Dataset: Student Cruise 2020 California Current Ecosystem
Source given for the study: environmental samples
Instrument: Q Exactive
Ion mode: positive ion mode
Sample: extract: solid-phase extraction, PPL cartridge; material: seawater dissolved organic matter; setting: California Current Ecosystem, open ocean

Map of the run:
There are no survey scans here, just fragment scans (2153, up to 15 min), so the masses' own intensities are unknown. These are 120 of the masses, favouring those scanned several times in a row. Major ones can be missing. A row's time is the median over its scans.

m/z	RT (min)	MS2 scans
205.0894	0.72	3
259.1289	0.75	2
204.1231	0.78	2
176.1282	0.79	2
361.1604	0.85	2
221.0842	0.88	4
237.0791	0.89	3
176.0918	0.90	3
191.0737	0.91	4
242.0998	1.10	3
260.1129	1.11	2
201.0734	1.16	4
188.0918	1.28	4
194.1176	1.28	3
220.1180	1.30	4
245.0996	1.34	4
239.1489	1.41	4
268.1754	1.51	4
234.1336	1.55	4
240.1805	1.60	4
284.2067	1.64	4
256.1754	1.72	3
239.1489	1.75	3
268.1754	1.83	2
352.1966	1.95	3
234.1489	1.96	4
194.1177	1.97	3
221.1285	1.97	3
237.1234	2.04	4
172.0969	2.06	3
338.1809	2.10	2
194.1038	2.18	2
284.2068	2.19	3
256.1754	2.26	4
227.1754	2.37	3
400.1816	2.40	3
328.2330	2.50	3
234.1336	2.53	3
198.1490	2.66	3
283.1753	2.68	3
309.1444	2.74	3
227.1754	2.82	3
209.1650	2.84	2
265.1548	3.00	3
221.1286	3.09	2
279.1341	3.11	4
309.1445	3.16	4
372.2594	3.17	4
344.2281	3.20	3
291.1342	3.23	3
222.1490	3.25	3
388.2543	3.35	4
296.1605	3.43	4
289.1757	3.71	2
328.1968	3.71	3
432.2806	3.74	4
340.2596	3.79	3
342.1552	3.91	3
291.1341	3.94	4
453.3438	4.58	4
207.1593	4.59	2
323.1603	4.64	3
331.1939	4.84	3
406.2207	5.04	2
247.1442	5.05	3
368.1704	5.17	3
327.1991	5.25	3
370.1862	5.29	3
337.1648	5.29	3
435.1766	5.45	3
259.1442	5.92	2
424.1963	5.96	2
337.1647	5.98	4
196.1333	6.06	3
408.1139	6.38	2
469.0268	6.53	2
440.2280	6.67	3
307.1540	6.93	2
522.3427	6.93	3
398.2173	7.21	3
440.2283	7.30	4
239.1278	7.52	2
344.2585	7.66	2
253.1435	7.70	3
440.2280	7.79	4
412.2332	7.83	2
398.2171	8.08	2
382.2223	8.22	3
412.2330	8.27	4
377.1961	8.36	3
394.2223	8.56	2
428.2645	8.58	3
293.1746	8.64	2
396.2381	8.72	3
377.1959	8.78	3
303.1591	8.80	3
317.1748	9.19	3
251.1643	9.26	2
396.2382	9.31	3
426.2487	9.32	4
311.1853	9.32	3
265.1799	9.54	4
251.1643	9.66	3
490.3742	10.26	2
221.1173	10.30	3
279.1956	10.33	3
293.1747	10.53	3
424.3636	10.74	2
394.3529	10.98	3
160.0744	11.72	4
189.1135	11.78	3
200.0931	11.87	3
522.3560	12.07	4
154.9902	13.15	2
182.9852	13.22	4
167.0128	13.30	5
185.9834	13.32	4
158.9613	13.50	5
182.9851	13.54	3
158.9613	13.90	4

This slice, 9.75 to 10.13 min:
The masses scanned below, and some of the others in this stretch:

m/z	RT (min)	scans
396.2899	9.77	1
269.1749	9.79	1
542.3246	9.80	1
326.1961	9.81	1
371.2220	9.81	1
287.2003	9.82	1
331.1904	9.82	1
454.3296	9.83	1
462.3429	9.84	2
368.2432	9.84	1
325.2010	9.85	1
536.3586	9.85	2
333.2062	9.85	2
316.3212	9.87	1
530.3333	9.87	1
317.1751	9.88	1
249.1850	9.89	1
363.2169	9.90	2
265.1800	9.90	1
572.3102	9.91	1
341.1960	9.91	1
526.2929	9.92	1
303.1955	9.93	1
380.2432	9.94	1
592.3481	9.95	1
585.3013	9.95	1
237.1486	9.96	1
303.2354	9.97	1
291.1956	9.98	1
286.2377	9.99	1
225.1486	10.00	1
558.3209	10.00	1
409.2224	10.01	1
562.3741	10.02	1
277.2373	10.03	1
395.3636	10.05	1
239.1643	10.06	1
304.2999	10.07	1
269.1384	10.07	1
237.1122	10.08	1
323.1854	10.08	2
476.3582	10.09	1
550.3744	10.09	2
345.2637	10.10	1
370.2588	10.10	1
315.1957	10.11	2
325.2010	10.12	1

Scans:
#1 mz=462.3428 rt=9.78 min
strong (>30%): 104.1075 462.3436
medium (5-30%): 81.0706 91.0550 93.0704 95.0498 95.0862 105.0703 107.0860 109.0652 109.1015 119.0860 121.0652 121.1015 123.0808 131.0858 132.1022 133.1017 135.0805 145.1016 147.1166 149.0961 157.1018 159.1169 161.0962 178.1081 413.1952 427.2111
Tentatively LDGCC 14:0, CCCCCCCCCCCCCC(=O)OCC(O)COC(OCC[N+](C)(C)C)C(=O)[O-] or a related isomer (C24H47NO7, [M+H]+). This scan alone may not settle the call.
Structure candidates for C24H47NO7 [M+H]+, most likely first: LDGCC 14:0, CCCCCCCCCCCCCC(=O)OCC(O)COC(OCC[N+](C)(C)C)C(=O)[O-]: 0.32; other: 0.68
Annotated peaks: m/z 462.3436 precursor; m/z 178.1081 C7H16NO4+; m/z 161.0962 C11H13O+; m/z 159.1169 C12H15+; m/z 157.1018 C12H13+; m/z 149.0961 C10H13O+; m/z 147.1166 C11H15+; m/z 135.0805 C9H11O+; m/z 132.1022 C6H14NO2+; m/z 131.0858 C10H11+; m/z 123.0808 C8H11O+; m/z 121.0652 C8H9O+; m/z 119.0860 C9H11+; m/z 109.1015 C8H13+; m/z 109.0652 C7H9O+; m/z 107.0860 C8H11+; m/z 105.0703 C8H9+; m/z 104.1075 C5H14NO+; m/z 95.0862 C7H11+; m/z 95.0498 C6H7O+; m/z 93.0704 C7H9+; m/z 91.0550 C7H7+; m/z 81.0706 C6H9+

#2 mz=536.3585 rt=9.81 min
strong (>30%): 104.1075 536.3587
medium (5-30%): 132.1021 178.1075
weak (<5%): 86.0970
Composition C30H50NO7+; not identified further. This scan alone may not settle the call.
Annotated peaks: m/z 536.3587 precursor; m/z 178.1075 C7H16NO4+; m/z 132.1021 C6H14NO2+; m/z 104.1075 C5H14NO+; m/z 86.0970 C5H12N+

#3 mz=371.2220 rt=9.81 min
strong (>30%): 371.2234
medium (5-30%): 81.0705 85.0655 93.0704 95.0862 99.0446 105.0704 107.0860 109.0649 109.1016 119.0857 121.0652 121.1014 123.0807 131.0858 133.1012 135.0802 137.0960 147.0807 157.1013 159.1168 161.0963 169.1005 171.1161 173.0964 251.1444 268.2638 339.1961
Best ion formula, uncertain: C23H31O4+.
Annotated peaks: m/z 371.2234 precursor; m/z 339.1961 C22H27O3+ (CH4O lost); m/z 251.1444 C18H19O+; m/z 173.0964 C12H13O+; m/z 161.0963 C11H13O+; m/z 159.1168 C12H15+; m/z 157.1013 C12H13+; m/z 147.0807 C10H11O+; m/z 137.0960 C9H13O+; m/z 135.0802 C9H11O+; m/z 131.0858 C10H11+; m/z 123.0807 C8H11O+; m/z 121.0652 C8H9O+; m/z 119.0857 C9H11+; m/z 109.1016 C8H13+; m/z 109.0649 C7H9O+; m/z 107.0860 C8H11+; m/z 105.0704 C8H9+; m/z 99.0446 C5H7O2+; m/z 95.0862 C7H11+; m/z 93.0704 C7H9+; m/z 85.0655 C5H9O+; m/z 81.0705 C6H9+

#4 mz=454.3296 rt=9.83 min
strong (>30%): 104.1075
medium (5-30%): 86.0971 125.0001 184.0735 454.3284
Likely the lipid LPC O-14:0 (C22H48NO6P, [M+H]+).
Annotated peaks: m/z 454.3284 precursor; m/z 184.0735 C5H15NO4P+; m/z 125.0001 C2H6O4P+; m/z 104.1075 C5H14NO+; m/z 86.0971 C5H12N+

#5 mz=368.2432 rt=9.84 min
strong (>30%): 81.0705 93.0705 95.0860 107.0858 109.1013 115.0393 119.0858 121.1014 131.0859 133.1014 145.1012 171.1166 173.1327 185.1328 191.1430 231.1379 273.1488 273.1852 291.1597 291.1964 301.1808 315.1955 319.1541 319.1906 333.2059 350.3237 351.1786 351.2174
C20H34NO5+; most likely C20H30O5 as [M+NH4]+. No structure assigned.
Annotated peaks: m/z 351.2174 C20H31O5+ (NH3 lost); m/z 319.1906 C19H27O4+; m/z 301.1808 C19H25O3+; m/z 291.1964 C18H27O3+ (C2H7NO2 lost); m/z 291.1597 C17H23O4+; m/z 273.1852 C18H25O2+; m/z 273.1488 C17H21O3+; m/z 191.1430 C13H19O+; m/z 185.1328 C14H17+; m/z 173.1327 C13H17+; m/z 171.1166 C13H15+; m/z 131.0859 C10H11+; m/z 119.0858 C9H11+; m/z 115.0393 C5H7O3+; m/z 109.1013 C8H13+; m/z 107.0858 C8H11+; m/z 95.0860 C7H11+; m/z 93.0705 C7H9+; m/z 81.0705 C6H9+

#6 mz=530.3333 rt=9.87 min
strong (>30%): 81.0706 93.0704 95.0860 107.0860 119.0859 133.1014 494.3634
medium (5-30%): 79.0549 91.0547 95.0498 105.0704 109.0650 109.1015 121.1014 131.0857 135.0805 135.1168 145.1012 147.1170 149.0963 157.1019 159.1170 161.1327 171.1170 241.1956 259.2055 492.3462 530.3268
C27H48NO9+; most likely C27H44O9 as [M+NH4]+. No structure assigned. This scan alone may not settle the call.
Annotated peaks: m/z 241.1956 C18H25+; m/z 171.1170 C13H15+; m/z 161.1327 C12H17+; m/z 159.1170 C12H15+; m/z 157.1019 C12H13+; m/z 149.0963 C10H13O+; m/z 147.1170 C11H15+; m/z 135.1168 C10H15+; m/z 135.0805 C9H11O+; m/z 131.0857 C10H11+; m/z 119.0859 C9H11+; m/z 109.1015 C8H13+; m/z 109.0650 C7H9O+; m/z 107.0860 C8H11+; m/z 105.0704 C8H9+; m/z 95.0860 C7H11+; m/z 95.0498 C6H7O+; m/z 93.0704 C7H9+; m/z 91.0547 C7H7+; m/z 81.0706 C6H9+; m/z 79.0549 C6H7+

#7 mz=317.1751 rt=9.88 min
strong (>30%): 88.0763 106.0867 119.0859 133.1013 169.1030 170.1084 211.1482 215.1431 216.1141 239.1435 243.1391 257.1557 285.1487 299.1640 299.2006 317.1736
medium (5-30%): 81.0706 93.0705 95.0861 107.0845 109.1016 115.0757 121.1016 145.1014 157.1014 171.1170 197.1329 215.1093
Composition C19H25O4+; not identified further.
Annotated peaks: m/z 317.1736 precursor; m/z 285.1487 C18H21O3+ (CH4O lost); m/z 243.1391 C16H19O2+ (C3H6O2 lost); m/z 239.1435 C17H19O+ (C2H6O3 lost); m/z 215.1431 C15H19O+; m/z 211.1482 C16H19+; m/z 197.1329 C15H17+; m/z 171.1170 C13H15+; m/z 157.1014 C12H13+; m/z 119.0859 C9H11+; m/z 115.0757 C6H11O2+; m/z 109.1016 C8H13+; m/z 95.0861 C7H11+; m/z 93.0705 C7H9+; m/z 81.0706 C6H9+

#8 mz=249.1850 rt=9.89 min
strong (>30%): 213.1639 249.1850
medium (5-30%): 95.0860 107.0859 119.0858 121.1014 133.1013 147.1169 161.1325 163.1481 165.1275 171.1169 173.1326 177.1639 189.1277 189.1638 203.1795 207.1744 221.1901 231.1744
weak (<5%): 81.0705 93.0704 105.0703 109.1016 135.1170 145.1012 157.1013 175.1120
Composition C16H25O2+; not identified further.
Annotated peaks: m/z 249.1850 precursor; m/z 231.1744 C16H23O+ (H2O lost); m/z 221.1901 C15H25O+ (CO lost); m/z 213.1639 C16H21+ (2 H2O lost); m/z 207.1744 C14H23O+ (C2H2O lost); m/z 203.1795 C15H23+ (CH2O2 lost); m/z 189.1638 C14H21+ (C2H4O2 lost); m/z 189.1277 C13H17O+ (C3H8O lost); m/z 177.1639 C13H21+ (C3H4O2 lost); m/z 175.1120 C12H15O+ (C4H10O lost); m/z 173.1326 C13H17+ (C3H8O2 lost); m/z 171.1169 C13H15+; m/z 165.1275 C11H17O+ (C5H8O lost); m/z 163.1481 C12H19+ (C4H6O2 lost); m/z 161.1325 C12H17+ (C4H8O2 lost); m/z 147.1169 C11H15+; m/z 135.1170 C10H15+; m/z 119.0858 C9H11+; m/z 109.1016 C8H13+; m/z 107.0859 C8H11+; m/z 105.0703 C8H9+; m/z 95.0860 C7H11+; m/z 93.0704 C7H9+; m/z 81.0705 C6H9+

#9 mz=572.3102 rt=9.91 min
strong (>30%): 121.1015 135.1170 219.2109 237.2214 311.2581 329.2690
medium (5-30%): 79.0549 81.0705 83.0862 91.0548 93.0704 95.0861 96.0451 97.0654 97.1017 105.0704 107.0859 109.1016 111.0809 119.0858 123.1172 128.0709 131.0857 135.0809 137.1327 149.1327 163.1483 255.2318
Likely the lipid SQMG 16:1 (C25H46O11S, [M+NH4]+).
Annotated peaks: m/z 329.2690 C19H37O4+; m/z 255.2318 C16H31O2+; m/z 237.2214 C16H29O+; m/z 219.2109 C16H27+; m/z 163.1483 C12H19+; m/z 149.1327 C11H17+; m/z 137.1327 C10H17+; m/z 135.1170 C10H15+; m/z 135.0809 C9H11O+; m/z 131.0857 C10H11+; m/z 123.1172 C9H15+; m/z 119.0858 C9H11+; m/z 111.0809 C7H11O+; m/z 109.1016 C8H13+; m/z 107.0859 C8H11+; m/z 105.0704 C8H9+; m/z 97.1017 C7H13+; m/z 97.0654 C6H9O+; m/z 95.0861 C7H11+; m/z 93.0704 C7H9+; m/z 91.0548 C7H7+; m/z 83.0862 C6H11+; m/z 81.0705 C6H9+; m/z 79.0549 C6H7+

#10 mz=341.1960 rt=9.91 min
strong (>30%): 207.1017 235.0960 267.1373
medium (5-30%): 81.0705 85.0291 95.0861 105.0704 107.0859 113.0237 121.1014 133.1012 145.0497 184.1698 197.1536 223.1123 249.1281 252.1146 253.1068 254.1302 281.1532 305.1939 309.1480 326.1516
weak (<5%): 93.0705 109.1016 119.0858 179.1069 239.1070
Best ion formula, uncertain: C18H29O6+. This scan alone may not settle the call.

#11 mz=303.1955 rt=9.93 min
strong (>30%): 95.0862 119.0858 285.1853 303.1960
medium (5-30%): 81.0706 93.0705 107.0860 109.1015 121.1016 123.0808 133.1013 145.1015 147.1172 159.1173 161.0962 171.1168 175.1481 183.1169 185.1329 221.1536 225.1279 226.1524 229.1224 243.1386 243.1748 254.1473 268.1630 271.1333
Composition C19H27O3+; not identified further.
Annotated peaks: m/z 303.1960 precursor; m/z 285.1853 C19H25O2+ (H2O lost); m/z 243.1748 C17H23O+ (C2H4O2 lost); m/z 243.1386 C16H19O2+ (C3H8O lost); m/z 229.1224 C15H17O2+ (C4H10O lost); m/z 225.1279 C16H17O+; m/z 221.1536 C14H21O2+ (C5H6O lost); m/z 185.1329 C14H17+; m/z 183.1169 C14H15+; m/z 175.1481 C13H19+; m/z 171.1168 C13H15+; m/z 161.0962 C11H13O+; m/z 159.1173 C12H15+; m/z 147.1172 C11H15+; m/z 123.0808 C8H11O+; m/z 119.0858 C9H11+; m/z 109.1015 C8H13+; m/z 107.0860 C8H11+; m/z 95.0862 C7H11+; m/z 93.0705 C7H9+; m/z 81.0706 C6H9+

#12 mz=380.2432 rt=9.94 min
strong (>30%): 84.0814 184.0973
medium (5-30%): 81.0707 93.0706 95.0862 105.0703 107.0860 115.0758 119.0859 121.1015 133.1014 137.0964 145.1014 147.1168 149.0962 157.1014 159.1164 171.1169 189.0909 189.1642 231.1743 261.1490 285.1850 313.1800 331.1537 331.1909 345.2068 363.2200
Composition C21H34NO5+; not identified further.
Annotated peaks: m/z 345.2068 C21H29O4+ (H2O + NH3 lost); m/z 331.1909 C20H27O4+; m/z 313.1800 C20H25O3+; m/z 285.1850 C19H25O2+; m/z 261.1490 C16H21O3+; m/z 231.1743 C16H23O+; m/z 189.1642 C14H21+; m/z 189.0909 C12H13O2+; m/z 184.0973 C9H14NO3+; m/z 171.1169 C13H15+; m/z 157.1014 C12H13+; m/z 149.0962 C10H13O+; m/z 147.1168 C11H15+; m/z 137.0964 C9H13O+; m/z 119.0859 C9H11+; m/z 115.0758 C6H11O2+; m/z 107.0860 C8H11+; m/z 105.0703 C8H9+; m/z 95.0862 C7H11+; m/z 93.0706 C7H9+; m/z 81.0707 C6H9+

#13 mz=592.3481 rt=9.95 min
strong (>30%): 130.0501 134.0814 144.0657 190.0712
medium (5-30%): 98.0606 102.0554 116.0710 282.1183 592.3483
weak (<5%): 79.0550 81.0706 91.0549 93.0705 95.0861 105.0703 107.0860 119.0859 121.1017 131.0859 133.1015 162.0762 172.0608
Best ion formula, uncertain: C32H50NO9+. This scan alone may not settle the call.
Annotated peaks: m/z 592.3483 precursor; m/z 190.0712 C7H12NO5+; m/z 162.0762 C6H12NO4+; m/z 144.0657 C6H10NO3+; m/z 134.0814 C5H12NO3+; m/z 130.0501 C5H8NO3+; m/z 116.0710 C5H10NO2+; m/z 102.0554 C4H8NO2+; m/z 98.0606 C5H8NO+

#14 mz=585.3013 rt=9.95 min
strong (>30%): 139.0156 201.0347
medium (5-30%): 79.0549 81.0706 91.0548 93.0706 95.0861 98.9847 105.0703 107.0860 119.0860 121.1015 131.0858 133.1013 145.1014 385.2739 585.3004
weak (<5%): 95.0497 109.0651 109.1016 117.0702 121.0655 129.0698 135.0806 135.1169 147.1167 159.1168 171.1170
Fragments with one fitting formula: 131.0858 C10H11+, 119.0860 C9H11+, 107.0860 C8H11+, 105.0703 C8H9+, 95.0861 C7H11+, 93.0706 C7H9+, 91.0548 C7H7+, 81.0706 C6H9+, 79.0549 C6H7+.

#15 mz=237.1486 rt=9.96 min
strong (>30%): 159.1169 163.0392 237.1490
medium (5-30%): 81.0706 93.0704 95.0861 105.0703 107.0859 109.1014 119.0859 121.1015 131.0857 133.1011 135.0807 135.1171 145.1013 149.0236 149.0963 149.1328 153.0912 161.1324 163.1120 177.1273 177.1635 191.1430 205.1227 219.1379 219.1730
Composition C14H21O3+; not identified further.
Annotated peaks: m/z 237.1490 precursor; m/z 219.1379 C14H19O2+ (H2O lost); m/z 205.1227 C13H17O2+ (CH4O lost); m/z 191.1430 C13H19O+ (CH2O2 lost); m/z 177.1273 C12H17O+ (C2H4O2 lost); m/z 163.1120 C11H15O+ (C3H6O2 lost); m/z 161.1324 C12H17+ (C2H4O3 lost); m/z 159.1169 C12H15+ (C2H6O3 lost); m/z 153.0912 C9H13O2+ (C5H8O lost); m/z 149.1328 C11H17+ (C3H4O3 lost); m/z 149.0963 C10H13O+ (C4H8O2 lost); m/z 135.1171 C10H15+; m/z 135.0807 C9H11O+; m/z 131.0857 C10H11+; m/z 119.0859 C9H11+; m/z 109.1014 C8H13+; m/z 107.0859 C8H11+; m/z 105.0703 C8H9+; m/z 95.0861 C7H11+; m/z 93.0704 C7H9+; m/z 81.0706 C6H9+

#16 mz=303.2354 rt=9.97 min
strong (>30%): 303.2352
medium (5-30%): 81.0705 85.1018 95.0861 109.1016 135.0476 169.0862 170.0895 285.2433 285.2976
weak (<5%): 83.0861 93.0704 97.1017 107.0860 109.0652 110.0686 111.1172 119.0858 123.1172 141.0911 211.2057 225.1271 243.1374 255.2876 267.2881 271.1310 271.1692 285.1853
Fragments with one fitting formula: 111.1172 C8H15+, 97.1017 C7H13+, 95.0861 C7H11+, 93.0704 C7H9+, 85.1018 C6H13+, 83.0861 C6H11+, 81.0705 C6H9+.

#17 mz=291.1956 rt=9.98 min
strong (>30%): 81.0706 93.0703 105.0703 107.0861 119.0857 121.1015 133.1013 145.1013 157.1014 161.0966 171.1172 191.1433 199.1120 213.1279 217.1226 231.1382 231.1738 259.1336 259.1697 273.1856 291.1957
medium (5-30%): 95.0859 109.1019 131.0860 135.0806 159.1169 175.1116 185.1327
Composition C18H27O3+; not identified further.
Annotated peaks: m/z 291.1957 precursor; m/z 273.1856 C18H25O2+ (H2O lost); m/z 259.1697 C17H23O2+ (CH4O lost); m/z 231.1382 C15H19O2+ (C3H8O lost); m/z 217.1226 C14H17O2+ (C4H10O lost); m/z 213.1279 C15H17O+; m/z 191.1433 C13H19O+; m/z 185.1327 C14H17+; m/z 175.1116 C12H15O+; m/z 171.1172 C13H15+; m/z 161.0966 C11H13O+; m/z 159.1169 C12H15+; m/z 157.1014 C12H13+; m/z 135.0806 C9H11O+; m/z 131.0860 C10H11+; m/z 119.0857 C9H11+; m/z 109.1019 C8H13+; m/z 107.0861 C8H11+; m/z 105.0703 C8H9+; m/z 95.0859 C7H11+; m/z 93.0703 C7H9+; m/z 81.0706 C6H9+

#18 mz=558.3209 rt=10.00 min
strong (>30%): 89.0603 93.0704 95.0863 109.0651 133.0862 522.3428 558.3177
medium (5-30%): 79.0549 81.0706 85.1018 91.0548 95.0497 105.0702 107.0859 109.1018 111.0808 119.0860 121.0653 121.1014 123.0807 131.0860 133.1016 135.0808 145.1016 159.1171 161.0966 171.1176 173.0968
Fragments with one fitting formula: 171.1176 C13H15+, 159.1171 C12H15+, 135.0808 C9H11O+, 131.0860 C10H11+, 123.0807 C8H11O+, 121.0653 C8H9O+, 119.0860 C9H11+, 111.0808 C7H11O+, 109.1018 C8H13+, 109.0651 C7H9O+, 107.0859 C8H11+, 105.0702 C8H9+, 95.0863 C7H11+, 95.0497 C6H7O+, 93.0704 C7H9+, 91.0548 C7H7+, 89.0603 C4H9O2+, 85.1018 C6H13+, 81.0706 C6H9+, 79.0549 C6H7+.

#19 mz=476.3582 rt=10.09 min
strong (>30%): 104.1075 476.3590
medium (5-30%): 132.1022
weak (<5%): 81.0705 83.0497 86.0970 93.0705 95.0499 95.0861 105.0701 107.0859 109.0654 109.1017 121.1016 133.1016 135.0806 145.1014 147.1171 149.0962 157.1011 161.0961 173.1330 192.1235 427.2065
Best ion formula, uncertain: C25H50NO7+.
Structure candidates for C25H49NO7 [M+H]+, most likely first: CCCCCCCCCCCCCCC(=O)OCC(O)COC(OCC[N+](C)(C)C)C(=O)[O-]: 0.27; other: 0.73
Annotated peaks: m/z 476.3590 precursor; m/z 132.1022 C6H14NO2+; m/z 104.1075 C5H14NO+; m/z 95.0861 C7H11+

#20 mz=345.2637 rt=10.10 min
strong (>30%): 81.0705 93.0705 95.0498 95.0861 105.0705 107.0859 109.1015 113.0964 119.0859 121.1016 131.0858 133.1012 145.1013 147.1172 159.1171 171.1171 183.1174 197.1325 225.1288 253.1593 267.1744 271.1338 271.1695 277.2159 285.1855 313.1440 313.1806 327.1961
Best ion formula, uncertain: C19H37O5+. This spectrum alone may not be enough to confirm it.
Annotated peaks: m/z 183.1174 C14H15+; m/z 171.1171 C13H15+; m/z 159.1171 C12H15+; m/z 147.1172 C11H15+; m/z 131.0858 C10H11+; m/z 119.0859 C9H11+; m/z 113.0964 C7H13O+; m/z 109.1015 C8H13+; m/z 107.0859 C8H11+; m/z 105.0705 C8H9+; m/z 95.0861 C7H11+; m/z 95.0498 C6H7O+; m/z 93.0705 C7H9+; m/z 81.0705 C6H9+

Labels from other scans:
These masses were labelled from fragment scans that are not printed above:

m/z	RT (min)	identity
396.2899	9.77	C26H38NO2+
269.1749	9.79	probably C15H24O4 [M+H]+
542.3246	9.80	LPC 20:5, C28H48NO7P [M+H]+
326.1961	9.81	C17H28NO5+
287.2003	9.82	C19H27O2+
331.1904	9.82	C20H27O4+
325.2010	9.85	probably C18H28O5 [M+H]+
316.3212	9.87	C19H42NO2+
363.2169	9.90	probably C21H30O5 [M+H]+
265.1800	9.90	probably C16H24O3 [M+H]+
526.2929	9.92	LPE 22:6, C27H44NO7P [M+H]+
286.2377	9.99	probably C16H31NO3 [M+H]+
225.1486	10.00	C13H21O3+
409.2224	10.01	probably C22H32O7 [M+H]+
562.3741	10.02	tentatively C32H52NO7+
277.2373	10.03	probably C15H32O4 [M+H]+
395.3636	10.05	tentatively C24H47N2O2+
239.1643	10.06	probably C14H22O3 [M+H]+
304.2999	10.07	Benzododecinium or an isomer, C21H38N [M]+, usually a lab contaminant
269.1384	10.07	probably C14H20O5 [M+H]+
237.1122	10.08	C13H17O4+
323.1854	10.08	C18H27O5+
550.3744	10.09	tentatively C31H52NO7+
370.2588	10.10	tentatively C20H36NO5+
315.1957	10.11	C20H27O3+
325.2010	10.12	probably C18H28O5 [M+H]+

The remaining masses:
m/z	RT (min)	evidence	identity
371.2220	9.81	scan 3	tentatively C23H31O4+
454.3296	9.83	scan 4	likely LPC O-14:0, C22H48NO6P [M+H]+
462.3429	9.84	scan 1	tentatively LDGCC 14:0 or an isomer, C24H47NO7 [M+H]+
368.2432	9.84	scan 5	probably C20H30O5 [M+NH4]+
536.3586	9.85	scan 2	probably C30H50NO7+
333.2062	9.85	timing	probably [M+H-H2O]+ of the molecule that gives 368.2432 (C20H30O5)
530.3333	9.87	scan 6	probably C27H44O9 [M+NH4]+
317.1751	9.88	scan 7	C19H25O4+
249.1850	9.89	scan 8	C16H25O2+
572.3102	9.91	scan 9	likely SQMG 16:1, C25H46O11S [M+NH4]+
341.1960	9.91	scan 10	tentatively C18H29O6+
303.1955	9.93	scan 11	C19H27O3+
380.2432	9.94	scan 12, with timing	probably [M+NH4]+ of the molecule that gives 363.2169 (C21H30O5)
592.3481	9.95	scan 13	tentatively C32H50NO9+
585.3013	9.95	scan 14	not assigned
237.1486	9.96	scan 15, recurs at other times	C14H21O3+ (perhaps background, or a peak's tail)
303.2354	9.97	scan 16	not assigned
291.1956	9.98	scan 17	C18H27O3+
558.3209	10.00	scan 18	not assigned
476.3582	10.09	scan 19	tentatively C25H50NO7+
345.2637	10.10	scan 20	tentatively C19H37O5+

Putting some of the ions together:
- At 9.84 min, 2 masses probably come from one molecule, C20H30O5: 368.2432 [M+NH4]+ and 333.2062 [M+H-H2O]+.
- At 9.90 min, 2 masses probably come from one molecule, C21H30O5: 363.2169 [M+H]+ and 380.2432 [M+NH4]+.